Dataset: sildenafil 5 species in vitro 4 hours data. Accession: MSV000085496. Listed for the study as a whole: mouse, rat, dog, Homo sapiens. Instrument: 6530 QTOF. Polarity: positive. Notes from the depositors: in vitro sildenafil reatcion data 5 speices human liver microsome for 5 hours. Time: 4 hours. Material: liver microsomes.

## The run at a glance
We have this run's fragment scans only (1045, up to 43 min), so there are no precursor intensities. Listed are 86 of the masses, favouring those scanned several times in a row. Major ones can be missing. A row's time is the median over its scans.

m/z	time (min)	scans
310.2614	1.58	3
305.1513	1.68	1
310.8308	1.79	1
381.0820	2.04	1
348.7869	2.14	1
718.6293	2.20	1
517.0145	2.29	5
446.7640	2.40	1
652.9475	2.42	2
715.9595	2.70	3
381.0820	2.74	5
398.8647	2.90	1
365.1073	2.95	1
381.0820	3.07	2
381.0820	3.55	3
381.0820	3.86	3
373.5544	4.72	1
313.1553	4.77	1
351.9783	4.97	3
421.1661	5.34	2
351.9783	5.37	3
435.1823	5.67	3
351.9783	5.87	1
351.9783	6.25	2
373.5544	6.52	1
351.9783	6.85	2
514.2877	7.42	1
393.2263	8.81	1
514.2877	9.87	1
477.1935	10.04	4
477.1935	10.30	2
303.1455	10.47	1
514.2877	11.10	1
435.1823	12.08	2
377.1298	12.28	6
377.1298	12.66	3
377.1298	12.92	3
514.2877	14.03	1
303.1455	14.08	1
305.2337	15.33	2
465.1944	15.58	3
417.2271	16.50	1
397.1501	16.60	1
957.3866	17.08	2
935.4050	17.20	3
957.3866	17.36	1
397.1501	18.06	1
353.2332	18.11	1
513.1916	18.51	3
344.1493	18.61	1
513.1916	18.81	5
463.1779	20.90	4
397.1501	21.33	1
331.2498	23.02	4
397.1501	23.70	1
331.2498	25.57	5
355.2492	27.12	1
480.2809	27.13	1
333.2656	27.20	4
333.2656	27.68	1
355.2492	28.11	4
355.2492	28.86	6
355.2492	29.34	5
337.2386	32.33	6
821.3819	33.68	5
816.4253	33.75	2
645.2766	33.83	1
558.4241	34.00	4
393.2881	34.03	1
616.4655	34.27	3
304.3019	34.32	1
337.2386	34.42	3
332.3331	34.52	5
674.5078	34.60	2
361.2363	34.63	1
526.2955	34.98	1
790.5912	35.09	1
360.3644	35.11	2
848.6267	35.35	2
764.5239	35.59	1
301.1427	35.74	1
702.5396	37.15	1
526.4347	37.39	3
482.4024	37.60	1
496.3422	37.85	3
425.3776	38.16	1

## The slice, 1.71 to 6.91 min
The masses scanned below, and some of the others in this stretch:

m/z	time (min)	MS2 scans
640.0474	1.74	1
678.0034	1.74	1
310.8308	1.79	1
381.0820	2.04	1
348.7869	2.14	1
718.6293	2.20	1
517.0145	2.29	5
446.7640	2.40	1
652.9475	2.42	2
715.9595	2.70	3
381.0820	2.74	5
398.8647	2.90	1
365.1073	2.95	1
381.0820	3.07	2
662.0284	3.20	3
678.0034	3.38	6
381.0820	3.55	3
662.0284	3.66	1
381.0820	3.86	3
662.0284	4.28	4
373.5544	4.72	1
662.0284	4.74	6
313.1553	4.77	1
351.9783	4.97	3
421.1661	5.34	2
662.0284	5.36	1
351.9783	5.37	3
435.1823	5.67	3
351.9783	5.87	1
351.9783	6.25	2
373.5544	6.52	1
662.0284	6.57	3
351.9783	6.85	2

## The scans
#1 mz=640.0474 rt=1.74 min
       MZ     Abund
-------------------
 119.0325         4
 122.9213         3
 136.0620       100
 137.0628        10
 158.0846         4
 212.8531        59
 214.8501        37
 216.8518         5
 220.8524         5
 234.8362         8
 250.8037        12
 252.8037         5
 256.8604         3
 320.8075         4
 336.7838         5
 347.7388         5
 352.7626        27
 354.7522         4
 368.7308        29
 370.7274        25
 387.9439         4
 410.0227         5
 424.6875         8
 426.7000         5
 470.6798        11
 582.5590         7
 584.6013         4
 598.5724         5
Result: Likely formula C15H24N5O17P3 ([M+H]+, ion C15H25N5O17P3+). Some main peaks are unassigned, so the spectrum may be mixed.

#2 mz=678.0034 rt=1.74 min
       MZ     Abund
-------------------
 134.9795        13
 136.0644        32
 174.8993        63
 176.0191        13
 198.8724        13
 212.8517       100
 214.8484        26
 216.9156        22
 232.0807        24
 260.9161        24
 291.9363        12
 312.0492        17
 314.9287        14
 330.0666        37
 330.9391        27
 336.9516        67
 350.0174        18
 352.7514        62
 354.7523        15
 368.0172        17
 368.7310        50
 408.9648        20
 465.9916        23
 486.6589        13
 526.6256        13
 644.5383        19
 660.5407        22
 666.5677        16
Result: Ion formula probably C15H24KN5O17P3+. Another ion of the same compound would help confirm this. Confidence 0.55.
Peak assignments:
330.9391 C5H10KO10P2+

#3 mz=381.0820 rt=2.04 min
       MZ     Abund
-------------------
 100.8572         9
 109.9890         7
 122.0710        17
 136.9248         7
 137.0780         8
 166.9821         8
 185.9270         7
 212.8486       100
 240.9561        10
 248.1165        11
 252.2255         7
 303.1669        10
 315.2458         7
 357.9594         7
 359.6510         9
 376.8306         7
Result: Reads as inorganic or metal-containing ion. Confidence 0.65.

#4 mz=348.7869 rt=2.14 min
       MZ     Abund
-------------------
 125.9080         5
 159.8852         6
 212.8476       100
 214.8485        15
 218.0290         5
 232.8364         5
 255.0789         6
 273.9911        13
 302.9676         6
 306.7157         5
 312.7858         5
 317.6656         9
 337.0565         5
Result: Reads as inorganic or metal-containing ion. Confidence 0.65.

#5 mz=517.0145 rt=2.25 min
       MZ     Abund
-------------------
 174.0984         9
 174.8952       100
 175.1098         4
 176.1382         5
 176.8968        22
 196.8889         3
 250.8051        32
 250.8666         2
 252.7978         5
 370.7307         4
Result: Reads as inorganic or metal-containing ion. Confidence 0.65.

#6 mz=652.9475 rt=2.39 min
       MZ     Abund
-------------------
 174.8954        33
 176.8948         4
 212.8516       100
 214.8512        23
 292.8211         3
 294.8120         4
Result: Reads as inorganic or metal-containing ion. Confidence 0.80.

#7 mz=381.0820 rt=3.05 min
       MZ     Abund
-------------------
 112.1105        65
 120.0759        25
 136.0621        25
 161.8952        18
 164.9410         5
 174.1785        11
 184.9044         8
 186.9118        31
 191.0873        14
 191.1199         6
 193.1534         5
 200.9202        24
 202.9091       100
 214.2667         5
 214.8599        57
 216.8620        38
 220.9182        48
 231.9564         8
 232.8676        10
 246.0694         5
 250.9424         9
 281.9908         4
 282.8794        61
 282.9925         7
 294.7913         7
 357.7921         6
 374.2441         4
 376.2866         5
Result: Reads as inorganic or metal-containing ion. Confidence 0.65.

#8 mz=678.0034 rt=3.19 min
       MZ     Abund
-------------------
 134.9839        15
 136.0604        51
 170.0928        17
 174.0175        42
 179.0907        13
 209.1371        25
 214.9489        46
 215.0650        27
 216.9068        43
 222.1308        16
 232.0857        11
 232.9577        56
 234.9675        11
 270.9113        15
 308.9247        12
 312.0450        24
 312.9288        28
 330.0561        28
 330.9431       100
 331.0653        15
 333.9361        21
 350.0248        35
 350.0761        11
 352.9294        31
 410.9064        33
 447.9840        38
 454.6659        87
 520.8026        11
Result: Ion formula probably C15H24KN5O17P3+. Confidence 0.57.
Peak assignments:
136.0604 C4H10NO4+
170.0928 C7H12N3O2+
Structure candidates for C15H24N5O17P3 [M+K]+, most likely first:
18% ADP-ribose 2'-phosphate, Nc1ncnc2c1ncn2C1OC(COP(=O)(O)OP(=O)(O)OC2OC(CO)C(O)C2O)C(O)C1OP(=O)(O)O
3% ADP-ribose 1''-phosphate, Nc1ncnc2c1ncn2C1OC(COP(=O)(O)OP(=O)(O)OCC2OC(OP(=O)(O)O)C(O)C2O)C(O)C1O
79% other

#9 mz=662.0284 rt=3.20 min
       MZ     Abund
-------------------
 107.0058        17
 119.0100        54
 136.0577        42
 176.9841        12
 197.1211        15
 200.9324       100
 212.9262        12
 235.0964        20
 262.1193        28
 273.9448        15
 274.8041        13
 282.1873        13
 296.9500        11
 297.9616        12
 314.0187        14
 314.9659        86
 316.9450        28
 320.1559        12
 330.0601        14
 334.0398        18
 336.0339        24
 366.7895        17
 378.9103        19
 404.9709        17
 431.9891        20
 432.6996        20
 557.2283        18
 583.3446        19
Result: Ion formula probably C15H24N5NaO17P3+. Confidence 0.65. Likely class: Purine nucleotides.
Structure candidates for C15H24N5O17P3 [M+Na]+, most likely first:
13% ADP-ribose 2'-phosphate, Nc1ncnc2c1ncn2C1OC(COP(=O)(O)OP(=O)(O)OC2OC(CO)C(O)C2O)C(O)C1OP(=O)(O)O
12% ADP-ribose 1''-phosphate, Nc1ncnc2c1ncn2C1OC(COP(=O)(O)OP(=O)(O)OCC2OC(OP(=O)(O)O)C(O)C2O)C(O)C1O
6% Nc1ncnc2c1ncn2C1OC(COP(=O)(O)OP(=O)(O)OCC2OC(O)C(O)C2O)C(O)C1OP(=O)(O)O
4% Nc1ncnc2c1ncn2C1OC(COP(=O)(O)OP(=O)(O)O)C(O)C1OC1OC(COP(=O)(O)O)C(O)C1O
4% N=c1c2ncn(C3OC(COP(=O)(O)O)C(O)C3OP(=O)(O)O)c2ncn1C1OC(COP(=O)(O)O)C(O)C1O
61% other

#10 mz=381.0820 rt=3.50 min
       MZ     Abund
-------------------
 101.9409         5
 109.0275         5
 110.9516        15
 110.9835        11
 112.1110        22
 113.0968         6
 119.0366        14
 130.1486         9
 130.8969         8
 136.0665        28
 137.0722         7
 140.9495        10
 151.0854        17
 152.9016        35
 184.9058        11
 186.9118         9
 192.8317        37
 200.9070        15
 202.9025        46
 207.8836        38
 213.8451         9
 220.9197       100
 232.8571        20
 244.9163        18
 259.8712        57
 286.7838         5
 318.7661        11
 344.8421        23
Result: Reads as inorganic or metal-containing ion. Confidence 0.65.

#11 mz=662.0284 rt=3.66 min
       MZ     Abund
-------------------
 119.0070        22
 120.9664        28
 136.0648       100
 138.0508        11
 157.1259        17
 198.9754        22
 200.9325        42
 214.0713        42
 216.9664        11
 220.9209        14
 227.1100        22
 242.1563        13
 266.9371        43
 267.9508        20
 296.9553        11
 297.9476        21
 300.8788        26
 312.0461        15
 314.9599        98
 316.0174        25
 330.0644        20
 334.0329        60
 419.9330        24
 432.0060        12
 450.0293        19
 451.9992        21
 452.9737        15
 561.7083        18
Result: Ion formula probably C15H24N5NaO17P3+. Confidence 0.76.
Peak assignments:
198.9754 C2H4N2O7P+
Structure candidates for C15H24N5O17P3 [M+Na]+, most likely first:
13% ADP-ribose 2'-phosphate, Nc1ncnc2c1ncn2C1OC(COP(=O)(O)OP(=O)(O)OC2OC(CO)C(O)C2O)C(O)C1OP(=O)(O)O
13% ADP-ribose 1''-phosphate, Nc1ncnc2c1ncn2C1OC(COP(=O)(O)OP(=O)(O)OCC2OC(OP(=O)(O)O)C(O)C2O)C(O)C1O
7% Nc1ncnc2c1ncn2C1OC(COP(=O)(O)OP(=O)(O)OCC2OC(O)C(O)C2O)C(O)C1OP(=O)(O)O
7% Nc1ncnc2c1ncn2C1OC(COP(=O)(O)OP(=O)(O)OCC(O)C(O)C(O)C=O)C(O)C1OP(=O)(O)O
4% Nc1ncnc2c1ncn2C1OC(COP(=O)(O)OP(=O)(O)OP(=O)(O)OCC2OC(O)C(O)C2O)C(O)C1O
56% other

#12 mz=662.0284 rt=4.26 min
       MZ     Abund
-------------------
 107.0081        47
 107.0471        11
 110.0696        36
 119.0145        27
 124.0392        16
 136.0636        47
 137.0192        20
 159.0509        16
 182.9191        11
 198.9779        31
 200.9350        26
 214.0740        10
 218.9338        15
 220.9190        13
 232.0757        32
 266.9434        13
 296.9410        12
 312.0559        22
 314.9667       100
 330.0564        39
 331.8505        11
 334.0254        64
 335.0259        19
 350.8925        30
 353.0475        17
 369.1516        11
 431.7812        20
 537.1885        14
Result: Ion formula probably C15H24N5NaO17P3+. Confidence 0.57.
Peak assignments:
107.0471 C5H8NaO+
110.0696 C3H9N3Na+
124.0392 C6H6NO2+
137.0192 C2H5N2O5+
Structure candidates for C15H24N5O17P3 [M+Na]+, most likely first:
13% ADP-ribose 1''-phosphate, Nc1ncnc2c1ncn2C1OC(COP(=O)(O)OP(=O)(O)OCC2OC(OP(=O)(O)O)C(O)C2O)C(O)C1O
10% ADP-ribose 2'-phosphate, Nc1ncnc2c1ncn2C1OC(COP(=O)(O)OP(=O)(O)OC2OC(CO)C(O)C2O)C(O)C1OP(=O)(O)O
7% Nc1ncnc2c1ncn2C1OC(COP(=O)(O)OP(=O)(O)OCC2OC(O)C(O)C2O)C(O)C1OP(=O)(O)O
4% Nc1ncnc2c1ncn2C1OC(COP(=O)(O)OP(=O)(O)OCC(O)C(O)C(O)C=O)C(O)C1OP(=O)(O)O
66% other

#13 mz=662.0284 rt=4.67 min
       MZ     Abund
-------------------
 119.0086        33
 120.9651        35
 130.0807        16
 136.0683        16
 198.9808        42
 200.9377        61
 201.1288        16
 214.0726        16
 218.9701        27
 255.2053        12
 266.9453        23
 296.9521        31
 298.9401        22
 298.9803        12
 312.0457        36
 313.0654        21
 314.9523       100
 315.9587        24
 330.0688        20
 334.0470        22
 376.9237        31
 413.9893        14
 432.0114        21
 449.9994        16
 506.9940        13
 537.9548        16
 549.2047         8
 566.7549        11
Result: Ion formula probably C15H24N5NaO17P3+. Confidence 0.57.
Peak assignments:
119.0086 C2H3N2O4+
537.9548 C10H16NNaO17P3+
Structure candidates for C15H24N5O17P3 [M+Na]+, most likely first:
20% ADP-ribose 2'-phosphate, Nc1ncnc2c1ncn2C1OC(COP(=O)(O)OP(=O)(O)OC2OC(CO)C(O)C2O)C(O)C1OP(=O)(O)O
7% ADP-ribose 1''-phosphate, Nc1ncnc2c1ncn2C1OC(COP(=O)(O)OP(=O)(O)OCC2OC(OP(=O)(O)O)C(O)C2O)C(O)C1O
6% Nc1ncnc2c1ncn2C1OC(COP(=O)(O)OP(=O)(O)OCC2OC(O)C(O)C2O)C(O)C1OP(=O)(O)O
3% Nc1ncnc2c1ncn2C1OC(COP(=O)(O)OP(=O)(O)O)C(O)C1OC1OC(COP(=O)(O)O)C(O)C1O
3% Nc1ncnc2c1ncn2C1OC(COP(=O)(O)OP(=O)(O)OCC(O)C(O)C(O)C=O)C(O)C1OP(=O)(O)O
61% other

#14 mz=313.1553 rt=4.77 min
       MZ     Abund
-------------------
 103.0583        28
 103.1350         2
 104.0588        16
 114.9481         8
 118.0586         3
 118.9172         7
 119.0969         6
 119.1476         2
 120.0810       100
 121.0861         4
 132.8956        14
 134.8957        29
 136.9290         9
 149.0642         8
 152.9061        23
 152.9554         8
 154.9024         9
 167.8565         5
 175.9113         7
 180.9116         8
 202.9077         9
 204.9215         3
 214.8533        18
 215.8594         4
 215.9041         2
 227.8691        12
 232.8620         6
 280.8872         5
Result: Tentatively Phe-Phe, NC(Cc1ccccc1)C(=O)NC(Cc1ccccc1)C(=O)O or a related isomer (C18H20N2O3, [M+H]+). Some main peaks are unassigned, so the spectrum may be mixed.

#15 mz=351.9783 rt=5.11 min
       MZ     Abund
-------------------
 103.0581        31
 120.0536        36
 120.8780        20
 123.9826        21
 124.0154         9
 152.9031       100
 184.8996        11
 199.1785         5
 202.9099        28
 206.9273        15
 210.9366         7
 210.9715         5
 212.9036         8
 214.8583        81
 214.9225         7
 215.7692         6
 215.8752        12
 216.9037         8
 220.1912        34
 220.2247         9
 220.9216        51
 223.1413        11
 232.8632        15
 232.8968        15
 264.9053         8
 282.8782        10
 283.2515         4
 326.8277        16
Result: Reads as inorganic or metal-containing ion. Confidence 0.65.

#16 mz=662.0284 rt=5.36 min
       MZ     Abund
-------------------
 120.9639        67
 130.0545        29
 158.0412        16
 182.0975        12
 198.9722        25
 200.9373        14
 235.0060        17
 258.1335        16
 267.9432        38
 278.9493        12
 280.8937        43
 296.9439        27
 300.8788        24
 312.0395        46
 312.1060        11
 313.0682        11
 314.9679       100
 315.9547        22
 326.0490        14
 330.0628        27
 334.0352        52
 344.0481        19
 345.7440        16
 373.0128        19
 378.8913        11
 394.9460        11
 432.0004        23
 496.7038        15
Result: Ion formula probably C15H24N5NaO17P3+. Confidence 0.57.
Structure candidates for C15H24N5O17P3 [M+Na]+, most likely first:
18% ADP-ribose 2'-phosphate, Nc1ncnc2c1ncn2C1OC(COP(=O)(O)OP(=O)(O)OC2OC(CO)C(O)C2O)C(O)C1OP(=O)(O)O
10% ADP-ribose 1''-phosphate, Nc1ncnc2c1ncn2C1OC(COP(=O)(O)OP(=O)(O)OCC2OC(OP(=O)(O)O)C(O)C2O)C(O)C1O
5% Nc1ncnc2c1ncn2C1OC(COP(=O)(O)OP(=O)(O)OP(=O)(O)OCC2OC(O)C(O)C2O)C(O)C1O
5% Nc1ncnc2c1ncn2C1OC(COP(=O)(O)OP(=O)(O)OCC2OC(O)C(O)C2O)C(O)C1OP(=O)(O)O
62% other

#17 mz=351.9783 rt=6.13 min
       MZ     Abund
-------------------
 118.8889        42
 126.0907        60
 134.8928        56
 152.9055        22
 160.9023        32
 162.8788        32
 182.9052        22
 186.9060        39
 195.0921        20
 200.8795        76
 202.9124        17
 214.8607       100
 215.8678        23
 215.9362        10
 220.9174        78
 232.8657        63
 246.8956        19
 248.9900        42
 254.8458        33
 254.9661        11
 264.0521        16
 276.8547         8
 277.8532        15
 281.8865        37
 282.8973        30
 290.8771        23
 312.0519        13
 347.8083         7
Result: Reads as inorganic or metal-containing ion. Confidence 0.65.

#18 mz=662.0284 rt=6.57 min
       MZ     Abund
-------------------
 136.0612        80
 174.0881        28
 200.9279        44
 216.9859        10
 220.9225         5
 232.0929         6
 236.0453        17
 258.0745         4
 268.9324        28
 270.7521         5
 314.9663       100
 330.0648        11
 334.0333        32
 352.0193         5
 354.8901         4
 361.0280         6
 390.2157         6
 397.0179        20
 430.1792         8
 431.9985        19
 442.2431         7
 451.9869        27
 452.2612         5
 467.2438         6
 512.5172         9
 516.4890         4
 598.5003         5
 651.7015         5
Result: Ion formula probably C15H24N5NaO17P3+. Confidence 0.57.
Peak assignments:
136.0612 C4H10NO4+
361.0280 C10H9N4O11+
Structure candidates for C15H24N5O17P3 [M+Na]+, most likely first:
13% ADP-ribose 2'-phosphate, Nc1ncnc2c1ncn2C1OC(COP(=O)(O)OP(=O)(O)OC2OC(CO)C(O)C2O)C(O)C1OP(=O)(O)O
9% ADP-ribose 1''-phosphate, Nc1ncnc2c1ncn2C1OC(COP(=O)(O)OP(=O)(O)OCC2OC(OP(=O)(O)O)C(O)C2O)C(O)C1O
7% Nc1ncnc2c1ncn2C1OC(COP(=O)(O)OP(=O)(O)OCC2OC(O)C(O)C2O)C(O)C1OP(=O)(O)O
4% Nc1ncnc2c1ncn2C1OC(COP(=O)(O)OP(=O)(O)OCC(O)C(O)C(O)C=O)C(O)C1OP(=O)(O)O
3% Nc1ncnc2c1ncn2C1OC(COP(=O)(OCC(O)C(O)C(O)C=O)OP(=O)(O)O)C(O)C1OP(=O)(O)O
64% other

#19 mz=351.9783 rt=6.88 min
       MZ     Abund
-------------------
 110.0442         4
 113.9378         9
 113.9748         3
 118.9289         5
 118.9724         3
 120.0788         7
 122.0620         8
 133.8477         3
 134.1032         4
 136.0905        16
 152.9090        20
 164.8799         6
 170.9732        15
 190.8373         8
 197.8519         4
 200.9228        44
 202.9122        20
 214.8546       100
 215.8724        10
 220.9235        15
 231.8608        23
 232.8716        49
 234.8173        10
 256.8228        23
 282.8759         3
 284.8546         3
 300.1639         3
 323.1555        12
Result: Reads as inorganic or metal-containing ion. Confidence 0.65.

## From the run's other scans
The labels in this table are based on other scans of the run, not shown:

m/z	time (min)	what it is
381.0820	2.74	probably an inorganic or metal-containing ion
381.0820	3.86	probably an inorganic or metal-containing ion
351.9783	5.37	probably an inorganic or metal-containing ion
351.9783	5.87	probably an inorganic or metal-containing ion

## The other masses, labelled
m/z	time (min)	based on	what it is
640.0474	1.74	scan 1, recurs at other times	probably C15H24N5O17P3 [M+H]+ (the spectrum may be mixed) (perhaps background, or a peak's tail)
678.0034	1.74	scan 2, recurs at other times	tentatively C15H24KN5O17P3+ (perhaps background, or a peak's tail)
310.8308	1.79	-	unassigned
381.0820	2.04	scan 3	probably an inorganic or metal-containing ion
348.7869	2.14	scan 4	probably an inorganic or metal-containing ion
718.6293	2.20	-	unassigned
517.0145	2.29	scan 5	probably an inorganic or metal-containing ion
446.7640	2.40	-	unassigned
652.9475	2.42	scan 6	probably an inorganic or metal-containing ion
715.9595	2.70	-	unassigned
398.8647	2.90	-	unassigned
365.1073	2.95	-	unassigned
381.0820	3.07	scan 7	probably an inorganic or metal-containing ion
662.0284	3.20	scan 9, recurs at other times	tentatively C15H24N5NaO17P3+ (perhaps background, or a peak's tail)
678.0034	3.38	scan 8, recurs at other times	tentatively C15H24KN5O17P3+ (perhaps background, or a peak's tail)
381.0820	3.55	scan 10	probably an inorganic or metal-containing ion
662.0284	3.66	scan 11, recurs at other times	tentatively C15H24N5NaO17P3+ (perhaps background, or a peak's tail)
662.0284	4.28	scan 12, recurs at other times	tentatively C15H24N5NaO17P3+ (perhaps background, or a peak's tail)
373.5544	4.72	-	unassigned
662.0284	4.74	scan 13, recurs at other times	tentatively C15H24N5NaO17P3+ (perhaps background, or a peak's tail)
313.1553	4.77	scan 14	tentatively Phe-Phe or an isomer, C18H20N2O3 [M+H]+ (the spectrum may be mixed)
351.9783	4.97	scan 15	probably an inorganic or metal-containing ion
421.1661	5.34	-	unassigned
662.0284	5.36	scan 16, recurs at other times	tentatively C15H24N5NaO17P3+ (perhaps background, or a peak's tail)
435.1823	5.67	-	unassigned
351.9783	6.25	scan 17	probably an inorganic or metal-containing ion
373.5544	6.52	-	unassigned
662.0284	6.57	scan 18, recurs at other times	tentatively C15H24N5NaO17P3+ (perhaps background, or a peak's tail)
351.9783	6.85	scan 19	probably an inorganic or metal-containing ion